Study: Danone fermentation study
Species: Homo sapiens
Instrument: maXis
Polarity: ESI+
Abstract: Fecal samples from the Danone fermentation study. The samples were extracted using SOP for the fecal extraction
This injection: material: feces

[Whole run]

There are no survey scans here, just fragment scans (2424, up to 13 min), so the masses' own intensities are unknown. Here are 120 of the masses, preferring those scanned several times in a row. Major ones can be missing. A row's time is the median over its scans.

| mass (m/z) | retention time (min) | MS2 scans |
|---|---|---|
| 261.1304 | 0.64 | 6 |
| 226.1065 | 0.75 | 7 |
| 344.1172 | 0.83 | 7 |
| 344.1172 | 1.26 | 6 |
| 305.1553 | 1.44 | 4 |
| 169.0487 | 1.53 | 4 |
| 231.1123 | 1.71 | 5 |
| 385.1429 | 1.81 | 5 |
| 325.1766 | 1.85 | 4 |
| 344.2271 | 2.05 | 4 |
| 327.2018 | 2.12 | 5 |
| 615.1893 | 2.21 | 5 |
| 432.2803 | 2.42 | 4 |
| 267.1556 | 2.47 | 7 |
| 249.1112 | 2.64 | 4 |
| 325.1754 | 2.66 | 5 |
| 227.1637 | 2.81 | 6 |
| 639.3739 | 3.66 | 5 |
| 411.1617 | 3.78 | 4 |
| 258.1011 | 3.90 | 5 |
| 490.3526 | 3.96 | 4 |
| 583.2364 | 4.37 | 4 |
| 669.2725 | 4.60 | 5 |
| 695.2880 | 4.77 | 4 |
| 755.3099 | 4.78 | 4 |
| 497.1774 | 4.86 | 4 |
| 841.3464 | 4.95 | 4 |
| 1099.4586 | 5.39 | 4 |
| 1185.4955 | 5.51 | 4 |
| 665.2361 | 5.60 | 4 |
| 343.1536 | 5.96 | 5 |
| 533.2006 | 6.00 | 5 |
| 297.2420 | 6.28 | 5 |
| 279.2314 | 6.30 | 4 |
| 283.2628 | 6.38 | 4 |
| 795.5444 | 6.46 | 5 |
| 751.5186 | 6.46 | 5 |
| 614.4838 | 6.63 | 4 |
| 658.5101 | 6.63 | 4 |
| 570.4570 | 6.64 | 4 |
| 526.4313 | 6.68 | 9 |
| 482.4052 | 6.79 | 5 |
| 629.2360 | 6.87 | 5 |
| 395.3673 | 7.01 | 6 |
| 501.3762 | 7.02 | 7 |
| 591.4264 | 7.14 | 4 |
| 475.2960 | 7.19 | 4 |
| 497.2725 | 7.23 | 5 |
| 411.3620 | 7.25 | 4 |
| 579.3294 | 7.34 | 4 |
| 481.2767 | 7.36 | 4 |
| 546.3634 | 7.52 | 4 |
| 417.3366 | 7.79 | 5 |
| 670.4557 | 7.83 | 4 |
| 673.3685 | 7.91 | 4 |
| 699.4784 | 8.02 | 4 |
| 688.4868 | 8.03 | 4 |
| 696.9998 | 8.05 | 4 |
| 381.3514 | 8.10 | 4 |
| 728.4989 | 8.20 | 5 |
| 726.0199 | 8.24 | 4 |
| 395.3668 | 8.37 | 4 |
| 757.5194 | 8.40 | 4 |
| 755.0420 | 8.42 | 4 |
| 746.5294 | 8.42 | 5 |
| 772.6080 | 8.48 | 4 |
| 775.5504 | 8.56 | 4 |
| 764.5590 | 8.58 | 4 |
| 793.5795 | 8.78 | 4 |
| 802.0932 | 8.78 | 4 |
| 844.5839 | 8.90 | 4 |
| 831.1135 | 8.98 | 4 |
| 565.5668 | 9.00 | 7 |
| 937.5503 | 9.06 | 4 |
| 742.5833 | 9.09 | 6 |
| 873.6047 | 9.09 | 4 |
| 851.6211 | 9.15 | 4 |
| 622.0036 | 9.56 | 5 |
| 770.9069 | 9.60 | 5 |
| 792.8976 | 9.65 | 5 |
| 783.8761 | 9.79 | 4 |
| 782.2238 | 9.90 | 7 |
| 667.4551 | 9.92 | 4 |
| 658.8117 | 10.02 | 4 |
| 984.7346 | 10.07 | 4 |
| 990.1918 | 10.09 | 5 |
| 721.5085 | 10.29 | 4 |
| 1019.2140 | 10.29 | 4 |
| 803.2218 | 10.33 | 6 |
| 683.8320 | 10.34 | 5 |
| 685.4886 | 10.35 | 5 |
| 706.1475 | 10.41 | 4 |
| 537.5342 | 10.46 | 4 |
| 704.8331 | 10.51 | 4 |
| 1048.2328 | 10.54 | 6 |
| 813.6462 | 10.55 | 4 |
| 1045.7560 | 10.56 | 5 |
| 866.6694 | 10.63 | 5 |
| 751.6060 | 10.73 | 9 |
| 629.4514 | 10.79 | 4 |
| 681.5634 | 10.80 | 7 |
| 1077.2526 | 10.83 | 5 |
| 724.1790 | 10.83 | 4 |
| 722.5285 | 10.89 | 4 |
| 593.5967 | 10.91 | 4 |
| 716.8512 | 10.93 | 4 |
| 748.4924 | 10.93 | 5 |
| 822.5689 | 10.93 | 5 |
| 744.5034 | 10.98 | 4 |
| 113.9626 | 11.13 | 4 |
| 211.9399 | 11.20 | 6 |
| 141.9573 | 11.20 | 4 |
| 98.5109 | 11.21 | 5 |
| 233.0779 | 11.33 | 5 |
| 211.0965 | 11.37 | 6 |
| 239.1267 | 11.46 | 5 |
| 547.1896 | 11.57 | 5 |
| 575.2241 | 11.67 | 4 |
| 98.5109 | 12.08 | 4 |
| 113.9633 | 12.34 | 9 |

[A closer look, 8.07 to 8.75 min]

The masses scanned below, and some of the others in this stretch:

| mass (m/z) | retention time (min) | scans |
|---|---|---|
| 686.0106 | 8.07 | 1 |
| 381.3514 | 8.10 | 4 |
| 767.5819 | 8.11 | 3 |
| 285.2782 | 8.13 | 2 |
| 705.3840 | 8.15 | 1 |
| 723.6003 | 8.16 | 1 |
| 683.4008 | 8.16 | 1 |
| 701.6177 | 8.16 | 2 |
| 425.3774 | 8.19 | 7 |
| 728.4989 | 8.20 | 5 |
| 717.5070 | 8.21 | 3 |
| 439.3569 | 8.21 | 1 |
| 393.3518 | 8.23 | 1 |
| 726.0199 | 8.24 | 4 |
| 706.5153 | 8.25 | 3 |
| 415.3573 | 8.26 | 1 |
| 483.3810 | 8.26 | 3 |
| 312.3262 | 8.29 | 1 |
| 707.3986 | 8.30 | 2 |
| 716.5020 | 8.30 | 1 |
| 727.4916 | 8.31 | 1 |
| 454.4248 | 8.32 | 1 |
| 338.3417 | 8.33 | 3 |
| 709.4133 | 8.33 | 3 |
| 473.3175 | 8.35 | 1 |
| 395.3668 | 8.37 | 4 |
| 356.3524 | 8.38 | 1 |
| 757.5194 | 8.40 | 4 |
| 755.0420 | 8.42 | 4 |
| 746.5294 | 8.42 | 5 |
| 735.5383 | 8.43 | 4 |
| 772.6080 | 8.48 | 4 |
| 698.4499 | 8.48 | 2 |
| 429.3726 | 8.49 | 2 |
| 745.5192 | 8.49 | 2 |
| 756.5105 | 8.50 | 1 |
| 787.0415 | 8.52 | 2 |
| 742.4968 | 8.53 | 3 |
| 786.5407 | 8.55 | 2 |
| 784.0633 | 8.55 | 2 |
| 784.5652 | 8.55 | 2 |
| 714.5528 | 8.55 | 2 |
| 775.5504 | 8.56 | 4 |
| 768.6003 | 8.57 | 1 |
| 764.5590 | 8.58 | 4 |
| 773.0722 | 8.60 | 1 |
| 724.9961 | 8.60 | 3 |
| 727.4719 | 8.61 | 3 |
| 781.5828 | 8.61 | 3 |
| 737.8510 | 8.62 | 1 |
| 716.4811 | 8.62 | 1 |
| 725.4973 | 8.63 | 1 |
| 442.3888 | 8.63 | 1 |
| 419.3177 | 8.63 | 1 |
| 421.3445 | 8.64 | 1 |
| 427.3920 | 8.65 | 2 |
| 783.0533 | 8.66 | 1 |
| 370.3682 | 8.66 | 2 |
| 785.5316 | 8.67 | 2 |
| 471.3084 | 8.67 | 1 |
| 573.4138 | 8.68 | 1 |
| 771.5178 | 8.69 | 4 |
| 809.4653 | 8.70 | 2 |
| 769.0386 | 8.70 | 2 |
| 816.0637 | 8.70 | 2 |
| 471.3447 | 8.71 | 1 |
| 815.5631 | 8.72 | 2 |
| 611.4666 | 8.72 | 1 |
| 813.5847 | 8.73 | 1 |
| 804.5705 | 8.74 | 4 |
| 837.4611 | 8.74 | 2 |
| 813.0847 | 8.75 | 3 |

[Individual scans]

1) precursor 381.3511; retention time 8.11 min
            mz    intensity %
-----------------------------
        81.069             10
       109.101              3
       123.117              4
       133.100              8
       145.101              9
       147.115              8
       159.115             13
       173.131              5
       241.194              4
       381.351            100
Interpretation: Composition C28H45+; not identified further. Likely class: Steroids and steroid derivatives.
Annotated peaks:
81.069 = C6H9+
109.101 = C8H13+
123.117 = C9H15+
133.100 = C10H13+
145.101 = C11H13+
241.194 = C18H25+ (loss of C10H20)
381.351 = C28H45+ (precursor)

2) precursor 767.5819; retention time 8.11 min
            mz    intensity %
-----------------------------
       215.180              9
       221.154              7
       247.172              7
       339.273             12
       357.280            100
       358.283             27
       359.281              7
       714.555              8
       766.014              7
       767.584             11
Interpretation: Likely formula C48H78O7 ([M+H]+, ion C48H79O7+). Likely class: Steroids and steroid derivatives.
Annotated peaks:
215.180 = C16H23+
221.154 = C14H21O2+
357.280 = C24H37O2+
359.281 = C20H39O5+
767.584 = C48H79O7+ (precursor)
Chance of each structure for C48H78O7 [M+H]+:
12% CC(CCC(=O)OC1CCC2(C)C(C1)CC(O)C1C2CCC2(C)C(C(C)CCC(=O)O)CCC12)C1CCC2C3C(O)CC4CC(O)CCC4(C)C3CCC12C
8% CC(CCC(=O)OC1CCC2(C)C(CCC3C2CC(O)C2(C)C(C(C)CCC(=O)O)CCC32)C1)C1CCC2C3CCC4CC(O)CCC4(C)C3CC(O)C12C
3% CC(CCC(=O)O)C1CCC2C3C(O)CC4CC(OC(=O)CCC(C)C5CCC6C7CCC8CC(O)CCC8(C)C7CC(O)C56C)CCC4(C)C3CCC12C
3% CC(CCC(=O)OC1CCC2(C)C(C1)CC(O)C1C2CCC2(C)C(C(C)CCC(=O)O)CCC12)C1CCC2C3CC(O)C4CC(O)CCC4(C)C3CCC12C
3% CC(CCC(=O)OC1CC2CC(O)CCC2(C)C2CCC3(C)C(C(C)CCC(=O)O)CCC3C12)C1CCC2C3C(O)CC4CC(O)CCC4(C)C3CCC12C
71% not listed

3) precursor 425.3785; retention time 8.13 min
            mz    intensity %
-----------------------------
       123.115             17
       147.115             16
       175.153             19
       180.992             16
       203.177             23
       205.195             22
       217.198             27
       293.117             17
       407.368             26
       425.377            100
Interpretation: Composition C30H49O+; not identified further.

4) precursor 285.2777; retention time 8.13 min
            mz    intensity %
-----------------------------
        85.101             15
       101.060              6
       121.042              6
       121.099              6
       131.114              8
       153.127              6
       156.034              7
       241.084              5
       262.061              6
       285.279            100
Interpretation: Tentative composition C18H37O2+. This scan alone may not settle the call.

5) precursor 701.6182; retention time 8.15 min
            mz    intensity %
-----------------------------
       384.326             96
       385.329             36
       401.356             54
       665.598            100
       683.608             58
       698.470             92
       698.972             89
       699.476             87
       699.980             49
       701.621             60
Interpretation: Tentative composition C44H81N2O4+.

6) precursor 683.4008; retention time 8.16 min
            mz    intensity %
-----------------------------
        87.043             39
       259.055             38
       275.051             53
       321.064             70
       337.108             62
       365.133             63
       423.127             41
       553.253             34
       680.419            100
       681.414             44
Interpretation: Tentative composition C36H59O12+. Another ion of the same compound would help confirm this.

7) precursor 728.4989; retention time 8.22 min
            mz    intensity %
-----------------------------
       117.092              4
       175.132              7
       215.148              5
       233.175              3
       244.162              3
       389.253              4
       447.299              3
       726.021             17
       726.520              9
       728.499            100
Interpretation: Unknown.

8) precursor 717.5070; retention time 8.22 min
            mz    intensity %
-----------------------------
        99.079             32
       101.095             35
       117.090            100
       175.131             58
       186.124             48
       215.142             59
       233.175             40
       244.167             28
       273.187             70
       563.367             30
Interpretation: Unknown.

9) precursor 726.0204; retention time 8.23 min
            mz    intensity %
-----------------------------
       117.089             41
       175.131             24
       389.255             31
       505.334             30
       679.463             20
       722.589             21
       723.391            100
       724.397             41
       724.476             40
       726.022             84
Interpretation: Unknown.

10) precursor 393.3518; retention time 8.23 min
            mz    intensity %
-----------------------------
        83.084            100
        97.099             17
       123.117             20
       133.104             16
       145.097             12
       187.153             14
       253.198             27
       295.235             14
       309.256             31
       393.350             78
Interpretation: Tentative composition C29H45+. This scan alone may not settle the call.
Annotated peaks:
83.084 = C6H11+
123.117 = C9H15+
309.256 = C23H33+ (loss of C6H12)
393.350 = C29H45+ (precursor)

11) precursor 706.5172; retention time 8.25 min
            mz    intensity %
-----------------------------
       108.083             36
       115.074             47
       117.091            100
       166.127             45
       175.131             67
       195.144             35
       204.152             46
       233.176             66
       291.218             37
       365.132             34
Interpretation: Low-mass fragments fit 117.091 C6H13O2+.

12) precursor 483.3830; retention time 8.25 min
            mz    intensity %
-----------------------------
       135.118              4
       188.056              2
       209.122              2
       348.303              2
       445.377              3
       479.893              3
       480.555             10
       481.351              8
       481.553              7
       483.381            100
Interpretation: Tentative composition C32H51O3+. This scan alone may not settle the call.

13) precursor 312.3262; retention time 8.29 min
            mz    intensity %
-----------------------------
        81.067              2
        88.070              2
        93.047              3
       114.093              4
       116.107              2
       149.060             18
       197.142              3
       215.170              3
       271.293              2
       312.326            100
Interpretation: Tentative composition C20H42NO+. This scan alone may not settle the call.

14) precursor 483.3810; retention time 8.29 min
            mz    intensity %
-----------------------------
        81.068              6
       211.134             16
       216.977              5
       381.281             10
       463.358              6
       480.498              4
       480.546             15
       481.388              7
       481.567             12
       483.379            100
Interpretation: No annotation.

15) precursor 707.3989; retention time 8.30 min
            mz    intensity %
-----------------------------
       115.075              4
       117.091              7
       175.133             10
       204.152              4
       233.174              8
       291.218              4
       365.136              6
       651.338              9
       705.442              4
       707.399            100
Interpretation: Precursor loses C4H8 to 651.338.

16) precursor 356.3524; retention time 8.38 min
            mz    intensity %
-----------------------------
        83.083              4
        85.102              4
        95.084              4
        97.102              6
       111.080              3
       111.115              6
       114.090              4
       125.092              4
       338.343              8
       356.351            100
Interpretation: Composition C22H46NO2+; not identified further.

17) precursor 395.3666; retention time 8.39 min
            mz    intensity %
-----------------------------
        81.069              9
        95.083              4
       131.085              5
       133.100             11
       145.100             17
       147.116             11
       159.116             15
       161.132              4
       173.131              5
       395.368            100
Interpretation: Composition C29H47+; not identified further. This scan alone may not settle the call.
Annotated peaks:
131.085 = C10H11+
133.100 = C10H13+
147.116 = C11H15+
159.116 = C12H15+
161.132 = C12H17+
173.131 = C13H17+
395.368 = C29H47+ (precursor)
Chance of each structure:
11% Ikshusterol, CCC(CCC(C)C1CCC2C3C(O)C=C4CC(O)CCC4(C)C3CCC12C)C(C)C as [M+H-2H2O]+
10% CC=C(CCC(C)C1CCC2C3CC=C4C=CCCC4(C)C3CCC12C)C(C)C as [M+H]+
6% CCC(C=CC(C)C1CCC2C3CC=C4C=CCCC4(C)C3CCC12C)C(C)C as [M+H]+
4% Stigmast-4-ene-3,6-diol, CCC(CCC(C)C1CCC2C3CC(O)C4=CC(O)CCC4(C)C3CCC12C)C(C)C as [M+H-2H2O]+
69% not listed

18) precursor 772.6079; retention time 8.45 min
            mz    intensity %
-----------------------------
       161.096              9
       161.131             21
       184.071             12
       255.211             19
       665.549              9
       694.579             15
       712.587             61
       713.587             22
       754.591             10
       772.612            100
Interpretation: Precursor loses C2H4O2 to 712.587. Low-mass fragments fit 161.131 C12H17+.

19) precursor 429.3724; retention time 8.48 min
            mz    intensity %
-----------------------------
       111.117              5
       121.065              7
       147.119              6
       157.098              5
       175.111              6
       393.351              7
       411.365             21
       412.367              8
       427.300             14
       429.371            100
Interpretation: Tentative composition C29H49O2+.

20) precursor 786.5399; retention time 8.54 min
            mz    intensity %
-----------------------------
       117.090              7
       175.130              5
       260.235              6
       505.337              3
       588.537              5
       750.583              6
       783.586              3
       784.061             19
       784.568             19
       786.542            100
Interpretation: Tentative composition C46H77NO7P+. This scan alone may not settle the call.

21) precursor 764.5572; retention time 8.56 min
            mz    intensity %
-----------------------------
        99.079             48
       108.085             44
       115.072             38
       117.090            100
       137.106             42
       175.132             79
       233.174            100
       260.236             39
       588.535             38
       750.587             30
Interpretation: Tentatively the lipid PC 36:4 (C44H80NO8P, [M+H-H2O]+). This scan alone may not settle the call.
Annotated peaks:
117.090 = C6H13O2+
175.132 = C9H19O3+
233.174 = C12H25O4+
260.236 = C18H30N+
588.535 = C38H70NO3+ (loss of C6H9O4P)

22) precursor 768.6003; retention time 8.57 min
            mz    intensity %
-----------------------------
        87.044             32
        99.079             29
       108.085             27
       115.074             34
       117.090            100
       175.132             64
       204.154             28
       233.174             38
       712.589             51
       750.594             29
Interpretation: Tentative composition C44H82NO9+. This scan alone may not settle the call.

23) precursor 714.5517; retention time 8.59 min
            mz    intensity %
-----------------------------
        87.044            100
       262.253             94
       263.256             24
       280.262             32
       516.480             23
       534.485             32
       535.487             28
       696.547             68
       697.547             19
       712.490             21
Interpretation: Likely the lipid HexCer 34:2;O3 (C40H75NO9, [M+H]+).
Annotated peaks:
87.044 = C4H7O2+
262.253 = C18H32N+
280.262 = C18H34NO+
516.480 = C34H62NO2+ (loss of C6H14O7)
534.485 = C34H64NO3+ (loss of C6H12O6)
535.487 = C38H63O+
697.547 = C40H75NO8+•

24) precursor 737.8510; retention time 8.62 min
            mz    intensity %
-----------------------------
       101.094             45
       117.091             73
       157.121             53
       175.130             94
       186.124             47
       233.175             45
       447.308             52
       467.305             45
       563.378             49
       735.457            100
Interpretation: No annotation.

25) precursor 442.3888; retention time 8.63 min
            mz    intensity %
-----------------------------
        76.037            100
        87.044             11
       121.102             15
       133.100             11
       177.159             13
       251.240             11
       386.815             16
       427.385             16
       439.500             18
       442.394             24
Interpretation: Tentative composition C26H52NO4+. Much of the strong signal is not assigned to this ion.

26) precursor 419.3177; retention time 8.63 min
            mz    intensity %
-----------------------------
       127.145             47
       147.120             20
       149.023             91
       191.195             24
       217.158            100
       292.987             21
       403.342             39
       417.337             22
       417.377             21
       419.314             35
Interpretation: Composition C26H43O4+; not identified further. This scan alone may not settle the call. Much of the strong signal is not assigned to this ion.

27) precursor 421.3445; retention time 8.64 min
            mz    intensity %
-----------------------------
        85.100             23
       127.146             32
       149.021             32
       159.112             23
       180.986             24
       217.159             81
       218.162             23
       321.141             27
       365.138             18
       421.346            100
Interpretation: Tentative composition C30H45O+. This scan alone may not settle the call. Much of the strong signal is not assigned to this ion.

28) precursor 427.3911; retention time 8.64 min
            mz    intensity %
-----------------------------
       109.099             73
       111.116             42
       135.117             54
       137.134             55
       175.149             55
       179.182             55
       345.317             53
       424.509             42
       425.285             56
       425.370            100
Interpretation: Composition C30H51O+; not identified further. This scan alone may not settle the call. Much of the strong signal is not assigned to this ion.

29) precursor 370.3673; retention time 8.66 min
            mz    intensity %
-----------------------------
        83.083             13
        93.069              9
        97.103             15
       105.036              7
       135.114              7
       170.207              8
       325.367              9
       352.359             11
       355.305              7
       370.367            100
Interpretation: Tentative composition C23H48NO2+.

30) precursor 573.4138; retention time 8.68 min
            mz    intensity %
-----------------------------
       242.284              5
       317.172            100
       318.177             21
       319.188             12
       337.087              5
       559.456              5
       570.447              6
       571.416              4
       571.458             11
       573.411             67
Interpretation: Tentative composition C35H57O6+. This scan alone may not settle the call.

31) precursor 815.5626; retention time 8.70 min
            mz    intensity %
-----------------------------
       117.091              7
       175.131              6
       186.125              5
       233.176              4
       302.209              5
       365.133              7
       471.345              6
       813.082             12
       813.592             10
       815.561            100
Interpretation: Tentative composition C42H82NNaO10P+. The selected precursor is its M+1 isotope peak.

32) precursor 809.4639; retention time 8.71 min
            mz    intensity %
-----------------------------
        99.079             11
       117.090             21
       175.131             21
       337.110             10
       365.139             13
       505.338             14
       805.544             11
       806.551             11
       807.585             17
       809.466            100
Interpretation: Tentative composition C43H69O14+. This scan alone may not settle the call.

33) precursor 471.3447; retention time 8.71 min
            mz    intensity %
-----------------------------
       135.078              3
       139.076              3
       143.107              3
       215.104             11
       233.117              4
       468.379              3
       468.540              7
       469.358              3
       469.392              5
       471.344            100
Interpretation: Tentative composition C28H48NaO4+. This scan alone may not settle the call.

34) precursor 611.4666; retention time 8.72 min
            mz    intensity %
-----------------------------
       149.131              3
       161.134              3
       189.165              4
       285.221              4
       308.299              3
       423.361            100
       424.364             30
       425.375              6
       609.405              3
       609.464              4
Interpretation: Likely formula C39H62O5 ([M+H]+, ion C39H63O5+). Likely class: Prenol lipids. This scan alone may not settle the call.
Annotated peaks:
189.165 = C14H21+
423.361 = C30H47O+ (loss of C9H16O4)

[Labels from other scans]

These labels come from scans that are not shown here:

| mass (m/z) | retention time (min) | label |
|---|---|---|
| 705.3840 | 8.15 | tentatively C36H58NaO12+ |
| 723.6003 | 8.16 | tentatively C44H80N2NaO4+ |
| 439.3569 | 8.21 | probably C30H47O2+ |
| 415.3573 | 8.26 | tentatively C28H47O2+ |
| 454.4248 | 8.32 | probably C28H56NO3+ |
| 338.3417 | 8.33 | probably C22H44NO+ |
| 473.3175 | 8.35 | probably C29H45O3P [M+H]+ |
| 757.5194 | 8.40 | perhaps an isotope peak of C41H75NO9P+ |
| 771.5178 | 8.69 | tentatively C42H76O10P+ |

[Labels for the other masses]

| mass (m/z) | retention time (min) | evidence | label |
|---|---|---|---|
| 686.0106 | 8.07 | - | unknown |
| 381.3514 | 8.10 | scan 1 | C28H45+ |
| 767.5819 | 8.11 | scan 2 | probably C48H78O7 [M+H]+ |
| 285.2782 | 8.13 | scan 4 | tentatively C18H37O2+ |
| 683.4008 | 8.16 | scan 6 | tentatively C36H59O12+ |
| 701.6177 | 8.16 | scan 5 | tentatively C44H81N2O4+ |
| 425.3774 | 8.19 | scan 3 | probably C30H49O+ |
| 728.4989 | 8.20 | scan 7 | unknown |
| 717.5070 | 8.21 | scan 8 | unknown |
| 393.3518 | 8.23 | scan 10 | tentatively C29H45+ |
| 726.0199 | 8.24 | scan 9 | unknown |
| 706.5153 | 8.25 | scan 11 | unknown |
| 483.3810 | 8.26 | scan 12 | tentatively C32H51O3+ |
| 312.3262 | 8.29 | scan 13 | tentatively C20H42NO+ |
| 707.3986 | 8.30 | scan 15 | unknown |
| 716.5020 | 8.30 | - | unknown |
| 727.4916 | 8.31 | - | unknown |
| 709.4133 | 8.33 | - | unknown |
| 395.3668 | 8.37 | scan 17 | probably C29H47+ |
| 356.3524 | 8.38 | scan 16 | probably C22H46NO2+ |
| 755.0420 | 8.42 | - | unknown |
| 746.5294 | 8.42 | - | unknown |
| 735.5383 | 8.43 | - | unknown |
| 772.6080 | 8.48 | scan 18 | unknown |
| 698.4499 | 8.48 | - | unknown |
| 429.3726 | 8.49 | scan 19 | tentatively C29H49O2+ |
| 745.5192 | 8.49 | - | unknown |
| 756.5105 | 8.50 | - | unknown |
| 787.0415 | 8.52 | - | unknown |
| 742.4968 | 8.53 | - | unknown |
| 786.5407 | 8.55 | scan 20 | tentatively C46H77NO7P+ |
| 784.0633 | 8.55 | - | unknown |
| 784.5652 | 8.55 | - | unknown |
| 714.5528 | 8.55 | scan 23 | likely HexCer 34:2;O3, C40H75NO9 [M+H]+ |
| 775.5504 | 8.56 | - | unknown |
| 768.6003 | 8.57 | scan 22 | tentatively C44H82NO9+ |
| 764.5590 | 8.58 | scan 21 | tentatively PC 36:4, C44H80NO8P [M+H-H2O]+ |
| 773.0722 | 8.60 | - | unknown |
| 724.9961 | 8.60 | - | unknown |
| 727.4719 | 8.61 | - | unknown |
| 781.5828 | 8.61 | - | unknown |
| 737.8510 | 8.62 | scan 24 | unknown |
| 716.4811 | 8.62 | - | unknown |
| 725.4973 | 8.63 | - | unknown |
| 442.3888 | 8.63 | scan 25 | tentatively C26H52NO4+ (the spectrum may be mixed) |
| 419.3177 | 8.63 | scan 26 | probably C26H43O4+ (the spectrum may be mixed) |
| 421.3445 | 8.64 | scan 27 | tentatively C30H45O+ (the spectrum may be mixed) |
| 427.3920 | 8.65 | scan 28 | probably C30H51O+ (the spectrum may be mixed) |
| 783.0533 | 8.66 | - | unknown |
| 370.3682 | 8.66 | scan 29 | tentatively C23H48NO2+ |
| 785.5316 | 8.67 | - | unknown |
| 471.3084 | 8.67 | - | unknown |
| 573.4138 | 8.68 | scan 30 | tentatively C35H57O6+ |
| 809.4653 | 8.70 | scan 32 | tentatively C43H69O14+ |
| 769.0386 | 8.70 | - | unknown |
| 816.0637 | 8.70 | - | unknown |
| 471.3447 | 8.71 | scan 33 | tentatively C28H48NaO4+ |
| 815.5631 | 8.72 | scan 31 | perhaps an isotope peak of C42H82NNaO10P+ |
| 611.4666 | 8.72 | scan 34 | probably C39H62O5 [M+H]+ |
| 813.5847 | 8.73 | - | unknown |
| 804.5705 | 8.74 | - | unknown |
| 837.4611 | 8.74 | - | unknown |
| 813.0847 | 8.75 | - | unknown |